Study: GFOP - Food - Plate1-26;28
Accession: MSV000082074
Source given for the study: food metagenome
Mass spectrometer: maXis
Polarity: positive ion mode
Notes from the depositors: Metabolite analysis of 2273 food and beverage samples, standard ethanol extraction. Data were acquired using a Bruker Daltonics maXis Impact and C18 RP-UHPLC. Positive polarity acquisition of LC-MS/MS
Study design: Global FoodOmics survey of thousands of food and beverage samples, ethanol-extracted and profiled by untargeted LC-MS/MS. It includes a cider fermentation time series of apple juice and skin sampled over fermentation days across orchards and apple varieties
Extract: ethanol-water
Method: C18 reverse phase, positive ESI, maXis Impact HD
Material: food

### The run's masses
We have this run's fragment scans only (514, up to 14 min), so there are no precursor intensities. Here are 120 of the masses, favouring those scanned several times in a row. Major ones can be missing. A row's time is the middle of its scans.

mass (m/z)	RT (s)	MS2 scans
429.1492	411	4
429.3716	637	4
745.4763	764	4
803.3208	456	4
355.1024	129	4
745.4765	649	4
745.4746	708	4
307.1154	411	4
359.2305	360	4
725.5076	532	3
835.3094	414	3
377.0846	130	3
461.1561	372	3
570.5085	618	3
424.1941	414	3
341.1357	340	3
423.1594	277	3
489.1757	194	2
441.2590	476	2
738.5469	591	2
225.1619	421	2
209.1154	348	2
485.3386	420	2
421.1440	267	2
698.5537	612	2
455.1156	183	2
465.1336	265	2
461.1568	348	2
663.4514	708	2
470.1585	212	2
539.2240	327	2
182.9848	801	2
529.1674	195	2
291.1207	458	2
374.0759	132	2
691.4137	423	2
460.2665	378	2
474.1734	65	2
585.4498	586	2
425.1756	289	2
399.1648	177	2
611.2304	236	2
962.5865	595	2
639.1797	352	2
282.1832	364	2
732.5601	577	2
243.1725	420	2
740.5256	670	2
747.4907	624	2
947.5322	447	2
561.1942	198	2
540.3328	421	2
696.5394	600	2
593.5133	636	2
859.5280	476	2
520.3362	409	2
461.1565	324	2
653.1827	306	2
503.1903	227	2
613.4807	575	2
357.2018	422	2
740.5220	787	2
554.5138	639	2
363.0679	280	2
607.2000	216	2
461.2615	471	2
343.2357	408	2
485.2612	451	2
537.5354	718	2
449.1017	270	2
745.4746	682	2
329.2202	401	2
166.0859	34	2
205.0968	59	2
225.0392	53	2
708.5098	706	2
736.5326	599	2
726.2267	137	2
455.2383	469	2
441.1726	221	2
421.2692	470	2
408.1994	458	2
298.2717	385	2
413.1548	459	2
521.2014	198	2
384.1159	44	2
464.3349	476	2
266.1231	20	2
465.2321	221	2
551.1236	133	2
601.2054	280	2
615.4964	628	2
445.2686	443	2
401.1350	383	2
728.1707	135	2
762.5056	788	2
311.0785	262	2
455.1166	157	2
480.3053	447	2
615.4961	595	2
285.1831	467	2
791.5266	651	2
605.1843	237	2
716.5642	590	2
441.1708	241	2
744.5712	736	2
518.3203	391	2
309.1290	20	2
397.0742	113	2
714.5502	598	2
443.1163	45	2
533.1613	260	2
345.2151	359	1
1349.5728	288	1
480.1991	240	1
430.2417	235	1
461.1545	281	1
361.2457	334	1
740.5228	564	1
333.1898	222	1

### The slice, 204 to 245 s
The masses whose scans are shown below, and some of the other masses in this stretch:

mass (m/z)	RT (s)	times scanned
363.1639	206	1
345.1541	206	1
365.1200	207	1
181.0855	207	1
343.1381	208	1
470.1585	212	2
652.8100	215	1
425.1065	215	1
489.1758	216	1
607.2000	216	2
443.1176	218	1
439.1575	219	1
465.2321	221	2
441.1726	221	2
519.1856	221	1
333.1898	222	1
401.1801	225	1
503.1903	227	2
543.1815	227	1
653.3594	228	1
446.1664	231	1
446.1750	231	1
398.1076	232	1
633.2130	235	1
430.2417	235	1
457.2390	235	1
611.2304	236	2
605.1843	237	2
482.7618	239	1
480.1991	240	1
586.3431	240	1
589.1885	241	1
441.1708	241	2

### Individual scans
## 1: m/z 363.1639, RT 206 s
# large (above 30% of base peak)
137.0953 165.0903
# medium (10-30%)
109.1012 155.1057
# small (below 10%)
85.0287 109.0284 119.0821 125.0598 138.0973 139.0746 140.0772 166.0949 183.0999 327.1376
The ion is C16H27O9+.
Assigned peaks:
- 109.0284 = C6H5O2+
- 109.1012 = C8H13+
- 137.0953 = C9H13O+
- 155.1057 = C9H15O2+
- 165.0903 = C10H13O2+ loss of C6H14O7
- 183.0999 = C10H15O3+ loss of C6H12O6

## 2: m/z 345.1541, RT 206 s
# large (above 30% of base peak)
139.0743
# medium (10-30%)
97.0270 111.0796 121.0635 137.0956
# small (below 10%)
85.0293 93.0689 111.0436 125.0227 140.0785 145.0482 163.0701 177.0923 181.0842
The ion is C16H25O8+.
Assigned peaks:
- 85.0293 = C4H5O2+
- 93.0689 = C7H9+
- 97.0270 = C5H5O2+
- 111.0436 = C6H7O2+
- 111.0796 = C7H11O+
- 121.0635 = C8H9O+
- 125.0227 = C6H5O3+
- 137.0956 = C9H13O+
- 139.0743 = C8H11O2+
- 145.0482 = C6H9O4+

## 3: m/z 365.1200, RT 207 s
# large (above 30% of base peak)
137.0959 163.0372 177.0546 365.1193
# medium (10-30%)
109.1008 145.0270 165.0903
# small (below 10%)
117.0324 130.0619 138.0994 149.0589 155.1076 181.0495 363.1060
Small ions: 109.1008 C8H13+.

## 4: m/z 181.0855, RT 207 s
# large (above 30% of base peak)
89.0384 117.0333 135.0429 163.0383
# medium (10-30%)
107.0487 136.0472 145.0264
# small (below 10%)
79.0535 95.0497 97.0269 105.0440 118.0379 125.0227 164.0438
Likely formula C10H12O3 ([M+H]+, ion C10H13O3+).
Assigned peaks:
- 79.0535 = C6H7+ loss of C4H6O3
- 89.0384 = C7H5+ loss of C3H8O3
- 95.0497 = C6H7O+ loss of C4H6O2
- 97.0269 = C5H5O2+ loss of C5H8O
- 107.0487 = C7H7O+ loss of C3H6O2
- 117.0333 = C8H5O+
- 125.0227 = C6H5O3+ loss of C4H8
- 135.0429 = C8H7O2+ loss of C2H6O

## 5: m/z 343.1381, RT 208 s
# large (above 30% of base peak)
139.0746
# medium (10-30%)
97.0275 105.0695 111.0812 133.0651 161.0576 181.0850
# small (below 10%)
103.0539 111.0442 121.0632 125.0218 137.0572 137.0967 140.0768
Likely formula C16H22O8 ([M+H]+, ion C16H23O8+).
Assigned peaks:
- 97.0275 = C5H5O2+
- 103.0539 = C8H7+
- 105.0695 = C8H9+
- 111.0442 = C6H7O2+
- 111.0812 = C7H11O+
- 121.0632 = C8H9O+
- 125.0218 = C6H5O3+
- 133.0651 = C9H9O+
- 137.0967 = C9H13O+
- 139.0746 = C8H11O2+
- 181.0850 = C10H13O3+ loss of C6H10O5

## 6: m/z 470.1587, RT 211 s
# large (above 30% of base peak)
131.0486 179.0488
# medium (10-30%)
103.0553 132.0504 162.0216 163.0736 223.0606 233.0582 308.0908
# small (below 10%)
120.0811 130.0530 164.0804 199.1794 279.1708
Likely formula C20H27N3O8S ([M+H]+, ion C20H28N3O8S+). Class: Carboxylic acids and derivatives.
Chance of each structure for C20H27N3O8S [M+H]+:
- 23% COc1cc(C=CCSCC(NC(=O)CCC(N)C(=O)O)C(=O)NCC(=O)O)ccc1O
- 5% COc1cc(C=CCNC(CCC(=O)NC(CS)C(=O)NCC(=O)O)C(=O)O)ccc1O (in silico)
- 72% other
Assigned peaks:
- 120.0811 = C8H10N+
- 131.0486 = C9H7O+
- 162.0216 = C5H8NO3S+
- 164.0804 = C8H10N3O+
- 199.1794 = C11H23N2O+
- 223.0606 = C11H11O5+
- 279.1708 = C15H23N2O3+ loss of C5H5NO5S

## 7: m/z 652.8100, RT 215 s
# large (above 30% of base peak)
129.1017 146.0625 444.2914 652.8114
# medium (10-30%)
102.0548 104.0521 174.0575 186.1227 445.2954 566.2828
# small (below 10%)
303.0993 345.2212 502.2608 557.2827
Small ions: 102.0548 C4H8NO2+.

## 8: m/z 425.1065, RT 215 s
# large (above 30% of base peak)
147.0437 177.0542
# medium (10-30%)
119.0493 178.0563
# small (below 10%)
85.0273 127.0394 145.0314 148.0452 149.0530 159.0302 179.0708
Tentative composition C19H21O11+.
Chance of each structure for C19H20O11 [M+H]+:
- 23% Cc1cc(=O)oc2cc(OC3OC(COC(=O)CC(=O)O)C(O)C(O)C3O)ccc12
- 77% other
Assigned peaks:
- 85.0273 = C4H5O2+
- 119.0493 = C8H7O+
- 127.0394 = C6H7O3+
- 147.0437 = C9H7O2+
- 177.0542 = C10H9O3+
- 179.0708 = C10H11O3+

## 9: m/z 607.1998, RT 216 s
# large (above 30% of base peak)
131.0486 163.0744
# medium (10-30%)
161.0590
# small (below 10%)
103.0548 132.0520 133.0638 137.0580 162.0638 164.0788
The ion is C29H35O14+.
Assigned peaks:
- 103.0548 = C8H7+
- 131.0486 = C9H7O+
- 133.0638 = C9H9O+
- 161.0590 = C10H9O2+
- 163.0744 = C10H11O2+

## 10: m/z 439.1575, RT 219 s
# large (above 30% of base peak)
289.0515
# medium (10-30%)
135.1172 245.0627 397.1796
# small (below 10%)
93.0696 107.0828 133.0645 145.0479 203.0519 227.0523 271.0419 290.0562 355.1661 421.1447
Likely formula C19H28O10 ([M+Na]+, ion C19H28NaO10+).
Assigned peaks:
- 93.0696 = C7H9+
- 133.0645 = C9H9O+
- 135.1172 = C10H15+
- 145.0479 = C6H9O4+
- 203.0519 = C6H12NaO6+
- 227.0523 = C8H12NaO6+
- 245.0627 = C8H14NaO7+ loss of C11H14O3
- 289.0515 = C9H14NaO9+ loss of C10H14O
- 421.1447 = C19H26NaO9+ loss of H2O

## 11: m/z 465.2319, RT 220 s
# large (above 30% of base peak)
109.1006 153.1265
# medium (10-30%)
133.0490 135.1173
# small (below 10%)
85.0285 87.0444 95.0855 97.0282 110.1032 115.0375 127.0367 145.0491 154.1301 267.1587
Likely formula C21H36O11 ([M+H]+, ion C21H37O11+).
Assigned peaks:
- 85.0285 = C4H5O2+
- 87.0444 = C4H7O2+
- 97.0282 = C5H5O2+
- 109.1006 = C8H13+
- 115.0375 = C5H7O3+
- 133.0490 = C5H9O4+
- 135.1173 = C10H15+
- 145.0491 = C6H9O4+
- 153.1265 = C10H17O+

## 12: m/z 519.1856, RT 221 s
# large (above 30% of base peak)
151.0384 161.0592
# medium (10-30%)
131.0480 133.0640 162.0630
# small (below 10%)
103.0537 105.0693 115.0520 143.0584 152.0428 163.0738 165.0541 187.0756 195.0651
The ion is C26H31O11+.
Assigned peaks:
- 105.0693 = C8H9+
- 131.0480 = C9H7O+
- 133.0640 = C9H9O+
- 151.0384 = C8H7O3+
- 161.0592 = C10H9O2+
- 163.0738 = C10H11O2+
- 165.0541 = C9H9O3+
- 187.0756 = C12H11O2+
- 195.0651 = C10H11O4+

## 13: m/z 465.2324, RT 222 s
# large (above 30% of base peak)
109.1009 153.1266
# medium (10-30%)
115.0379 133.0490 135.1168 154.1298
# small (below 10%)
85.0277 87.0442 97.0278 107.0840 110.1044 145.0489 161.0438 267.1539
The ion is C21H37O11+.
Assigned peaks:
- 87.0442 = C4H7O2+
- 97.0278 = C5H5O2+
- 109.1009 = C8H13+
- 115.0379 = C5H7O3+
- 133.0490 = C5H9O4+
- 135.1168 = C10H15+
- 145.0489 = C6H9O4+
- 153.1266 = C10H17O+

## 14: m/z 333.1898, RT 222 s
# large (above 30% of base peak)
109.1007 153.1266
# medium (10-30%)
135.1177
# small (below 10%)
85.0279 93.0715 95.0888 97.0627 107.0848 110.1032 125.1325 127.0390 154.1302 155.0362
Likely formula C16H28O7 ([M+H]+, ion C16H29O7+).
Assigned peaks:
- 107.0848 = C8H11+
- 109.1007 = C8H13+
- 125.1325 = C9H17+
- 153.1266 = C10H17O+ loss of C6H12O6

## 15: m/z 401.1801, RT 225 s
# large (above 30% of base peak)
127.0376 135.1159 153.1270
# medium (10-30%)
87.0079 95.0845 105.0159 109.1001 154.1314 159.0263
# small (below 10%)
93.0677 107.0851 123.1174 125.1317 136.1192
Tentative composition C19H29O9+. This spectrum alone may not be enough to confirm it.
Assigned peaks:
- 87.0079 = C3H3O3+
- 95.0845 = C7H11+
- 107.0851 = C8H11+
- 109.1001 = C8H13+
- 123.1174 = C9H15+
- 125.1317 = C9H17+
- 127.0376 = C6H7O3+
- 135.1159 = C10H15+
- 153.1270 = C10H17O+

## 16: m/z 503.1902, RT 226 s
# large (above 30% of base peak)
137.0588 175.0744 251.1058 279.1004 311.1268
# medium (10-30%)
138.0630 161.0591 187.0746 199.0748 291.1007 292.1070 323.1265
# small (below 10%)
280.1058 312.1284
Neutral formula C26H32O11 ([M+H-H2O]+); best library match Dehydrodiconiferyl alcohol 4-O-beta-D-glucopyranoside, SMILES COc1cc(C2Oc3c(OC)cc(C=CCO)cc3C2CO)ccc1OC1OC(CO)C(O)C(O)C1O. Stereochemistry is not determined. Compound class: Phenylpropanoids and polyketides > 2-arylbenzofuran flavonoids.
Assigned peaks:
- 137.0588 = C8H9O2+
- 161.0591 = C10H9O2+
- 175.0744 = C11H11O2+
- 187.0746 = C12H11O2+
- 199.0748 = C13H11O2+
- 251.1058 = C17H15O2+
- 279.1004 = C18H15O3+
- 291.1007 = C19H15O3+
- 292.1070 = C19H16O3+•
- 311.1268 = C19H19O4+ loss of C7H12O6
- 323.1265 = C20H19O4+ loss of C6H12O6

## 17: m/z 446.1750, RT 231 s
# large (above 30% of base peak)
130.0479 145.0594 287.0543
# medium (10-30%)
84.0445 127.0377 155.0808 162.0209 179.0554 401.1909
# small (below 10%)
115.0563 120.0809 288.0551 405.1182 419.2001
Small ions: 145.0594 C5H9N2O3+, 120.0809 C8H10N+, 84.0445 C4H6NO+. Often a marker: 84.0445 (glutamate or glutamine fragment); isomers are possible.

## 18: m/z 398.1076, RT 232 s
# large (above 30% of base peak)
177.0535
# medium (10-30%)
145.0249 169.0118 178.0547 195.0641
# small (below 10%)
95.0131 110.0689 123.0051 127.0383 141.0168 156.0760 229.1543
Candidate ion formulas, none certain: C14H22N3NaO7P+, score 0.14.

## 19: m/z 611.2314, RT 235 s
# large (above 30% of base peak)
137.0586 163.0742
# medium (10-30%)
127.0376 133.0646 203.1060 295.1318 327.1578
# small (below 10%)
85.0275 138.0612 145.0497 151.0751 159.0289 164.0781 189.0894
Likely formula C29H38O14 ([M+H]+, ion C29H39O14+). Class: Lignan glycosides.
Chance of each structure for C29H38O14 [M+H]+:
- 18% COc1cc(CC(CO)C(COC2OC(COC(=O)CC(=O)O)C(O)C(O)C2O)Cc2ccc(O)c(OC)c2)ccc1O (in silico)
- 82% other
Assigned peaks:
- 85.0275 = C4H5O2+
- 127.0376 = C6H7O3+
- 133.0646 = C9H9O+
- 137.0586 = C8H9O2+
- 145.0497 = C6H9O4+
- 151.0751 = C9H11O2+
- 159.0289 = C6H7O5+
- 163.0742 = C10H11O2+
- 189.0894 = C12H13O2+
- 203.1060 = C13H15O2+
- 295.1318 = C19H19O3+
- 327.1578 = C20H23O4+

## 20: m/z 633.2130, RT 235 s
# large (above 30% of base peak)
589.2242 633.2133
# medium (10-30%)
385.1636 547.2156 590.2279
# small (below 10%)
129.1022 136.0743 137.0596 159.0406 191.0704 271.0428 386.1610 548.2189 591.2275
Appears at about the same time as scan 19, and the two masses fit one molecule, C29H38O14, as [M+H]+ there and [M+Na]+ here. The ion is then C29H38NaO14+.
Chance of each structure for C29H38O14 [M+Na]+:
- 12% COc1cc(CC(CO)C(CO)Cc2ccc(OC3OC(COC(=O)CC(=O)O)C(O)C(O)C3O)c(OC)c2)ccc1O (in silico)
- 88% other
Assigned peaks:
- 137.0596 = C8H9O2+
- 159.0406 = C8H8NaO2+
- 191.0704 = C11H11O3+
- 589.2242 = C28H38NaO12+ loss of CO2
- 633.2133 = precursor

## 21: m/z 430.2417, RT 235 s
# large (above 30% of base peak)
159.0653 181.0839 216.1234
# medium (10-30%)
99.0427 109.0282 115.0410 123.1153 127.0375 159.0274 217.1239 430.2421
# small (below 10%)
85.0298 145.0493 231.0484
[M+H]+ of C21H35NO8, probably COC(=O)CCC(=O)OCCN1C(C)(C)CC(OC(=O)CCC(=O)OC)CC1(C)C. This scan alone may not settle the call.
Chance of each structure for C21H35NO8 [M+H]+:
- 73% COC(=O)CCC(=O)OCCN1C(C)(C)CC(OC(=O)CCC(=O)OC)CC1(C)C
- 27% other
Assigned peaks:
- 99.0427 = C5H7O2+
- 109.0282 = C6H5O2+
- 115.0410 = C8H5N+•
- 123.1153 = C9H15+
- 127.0375 = C6H7O3+
- 145.0493 = C6H9O4+ (*COC(=O)CCC(=O)OC)
- 159.0274 = C6H7O5+
- 159.0653 = C7H11O4+ (*CCOC(=O)CCC(=O)OC)
- 181.0839 = C10H13O3+
- 216.1234 = C10H18NO4+
- 231.0484 = C9H11O7+ loss of C12H25NO
- 430.2421 = precursor

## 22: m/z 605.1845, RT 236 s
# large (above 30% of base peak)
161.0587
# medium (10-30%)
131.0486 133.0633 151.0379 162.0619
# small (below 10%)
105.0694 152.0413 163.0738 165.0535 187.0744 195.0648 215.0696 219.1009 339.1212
Tentative composition C29H33O14+.
Assigned peaks:
- 105.0694 = C8H9+
- 131.0486 = C9H7O+
- 133.0633 = C9H9O+
- 151.0379 = C8H7O3+
- 161.0587 = C10H9O2+
- 187.0744 = C12H11O2+
- 195.0648 = C10H11O4+

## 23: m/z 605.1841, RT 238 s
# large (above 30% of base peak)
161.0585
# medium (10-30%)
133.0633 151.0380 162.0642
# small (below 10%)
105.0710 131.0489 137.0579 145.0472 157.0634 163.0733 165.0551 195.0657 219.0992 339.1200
Tentative composition C29H33O14+.
Assigned peaks:
- 131.0489 = C9H7O+
- 133.0633 = C9H9O+
- 151.0380 = C8H7O3+
- 161.0585 = C10H9O2+
- 165.0551 = C9H9O3+
- 195.0657 = C10H11O4+
- 219.0992 = C13H15O3+

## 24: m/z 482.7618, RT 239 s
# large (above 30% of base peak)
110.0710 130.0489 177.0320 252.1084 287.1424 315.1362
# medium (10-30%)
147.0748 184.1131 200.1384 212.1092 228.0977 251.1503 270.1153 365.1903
Small ions: 147.0748 C5H11N2O3+, 130.0489 C5H8NO3+.

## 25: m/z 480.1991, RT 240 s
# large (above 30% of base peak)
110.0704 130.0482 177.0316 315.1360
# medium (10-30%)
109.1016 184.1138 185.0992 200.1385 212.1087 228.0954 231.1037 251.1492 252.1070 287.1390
Small ions: 109.1016 C8H13+.

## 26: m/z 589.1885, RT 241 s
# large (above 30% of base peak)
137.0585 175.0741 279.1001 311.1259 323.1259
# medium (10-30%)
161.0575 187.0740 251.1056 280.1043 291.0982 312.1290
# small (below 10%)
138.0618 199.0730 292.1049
Tentative composition C29H33O13+.
Assigned peaks:
- 137.0585 = C8H9O2+
- 175.0741 = C11H11O2+
- 187.0740 = C12H11O2+
- 251.1056 = C17H15O2+
- 279.1001 = C18H15O3+
- 291.0982 = C19H15O3+
- 311.1259 = C19H19O4+
- 323.1259 = C20H19O4+

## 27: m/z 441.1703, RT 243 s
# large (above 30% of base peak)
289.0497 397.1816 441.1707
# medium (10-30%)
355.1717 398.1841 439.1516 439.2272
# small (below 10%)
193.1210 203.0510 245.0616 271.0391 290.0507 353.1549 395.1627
Likely formula C19H30O10 ([M+Na]+, ion C19H30NaO10+).
Assigned peaks:
- 193.1210 = C12H17O2+
- 203.0510 = C6H12NaO6+
- 245.0616 = C8H14NaO7+ loss of C11H16O3
- 289.0497 = C9H14NaO9+ loss of C10H16O
- 353.1549 = C16H26NaO7+ loss of C3H4O3
- 355.1717 = C16H28NaO7+ loss of C3H2O3
- 397.1816 = C18H30NaO8+ loss of CO2
- 441.1707 = precursor

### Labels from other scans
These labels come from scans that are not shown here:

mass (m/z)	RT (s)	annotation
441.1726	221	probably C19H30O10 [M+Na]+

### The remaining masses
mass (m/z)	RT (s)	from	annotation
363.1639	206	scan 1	C16H27O9+
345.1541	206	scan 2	C16H25O8+
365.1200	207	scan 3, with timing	probably [M+Na]+ of the molecule that gives 343.1381 (C16H22O8)
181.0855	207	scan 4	probably C10H12O3 [M+H]+
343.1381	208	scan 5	probably C16H22O8 [M+H]+
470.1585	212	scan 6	probably C20H27N3O8S [M+H]+
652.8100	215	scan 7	unlabelled
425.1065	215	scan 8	tentatively C19H21O11+
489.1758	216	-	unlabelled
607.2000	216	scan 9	C29H35O14+
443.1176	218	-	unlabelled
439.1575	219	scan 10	probably C19H28O10 [M+Na]+
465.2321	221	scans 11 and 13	probably C21H36O11 [M+H]+
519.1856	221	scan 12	C26H31O11+
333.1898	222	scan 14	probably C16H28O7 [M+H]+
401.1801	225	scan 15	tentatively C19H29O9+
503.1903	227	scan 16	putatively Dehydrodiconiferyl alcohol 4-O-beta-D-glucopyranoside or an isomer, C26H32O11 [M+H-H2O]+
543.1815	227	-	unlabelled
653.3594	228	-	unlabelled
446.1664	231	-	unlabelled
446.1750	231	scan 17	unlabelled
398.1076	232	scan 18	unlabelled
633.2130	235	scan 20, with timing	probably [M+Na]+ of the molecule that gives 611.2304 (C29H38O14)
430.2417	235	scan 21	likely COC(=O)CCC(=O)OCCN1C(C)(C)CC(OC(=O)CCC(=O)OC)CC1(C)C, C21H35NO8 [M+H]+, usually a lab contaminant
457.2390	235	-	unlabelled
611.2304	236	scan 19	probably C29H38O14 [M+H]+
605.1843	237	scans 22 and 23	tentatively C29H33O14+
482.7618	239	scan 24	unlabelled
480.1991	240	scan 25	unlabelled
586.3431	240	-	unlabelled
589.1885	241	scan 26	tentatively C29H33O13+
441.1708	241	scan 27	probably C19H30O10 [M+Na]+

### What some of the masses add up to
- At 208 s, 2 masses probably come from one molecule, C16H22O8: 343.1381 [M+H]+ and 365.1200 [M+Na]+.
- At 236 s, 2 masses probably come from one molecule, C29H38O14: 611.2304 [M+H]+ and 633.2130 [M+Na]+.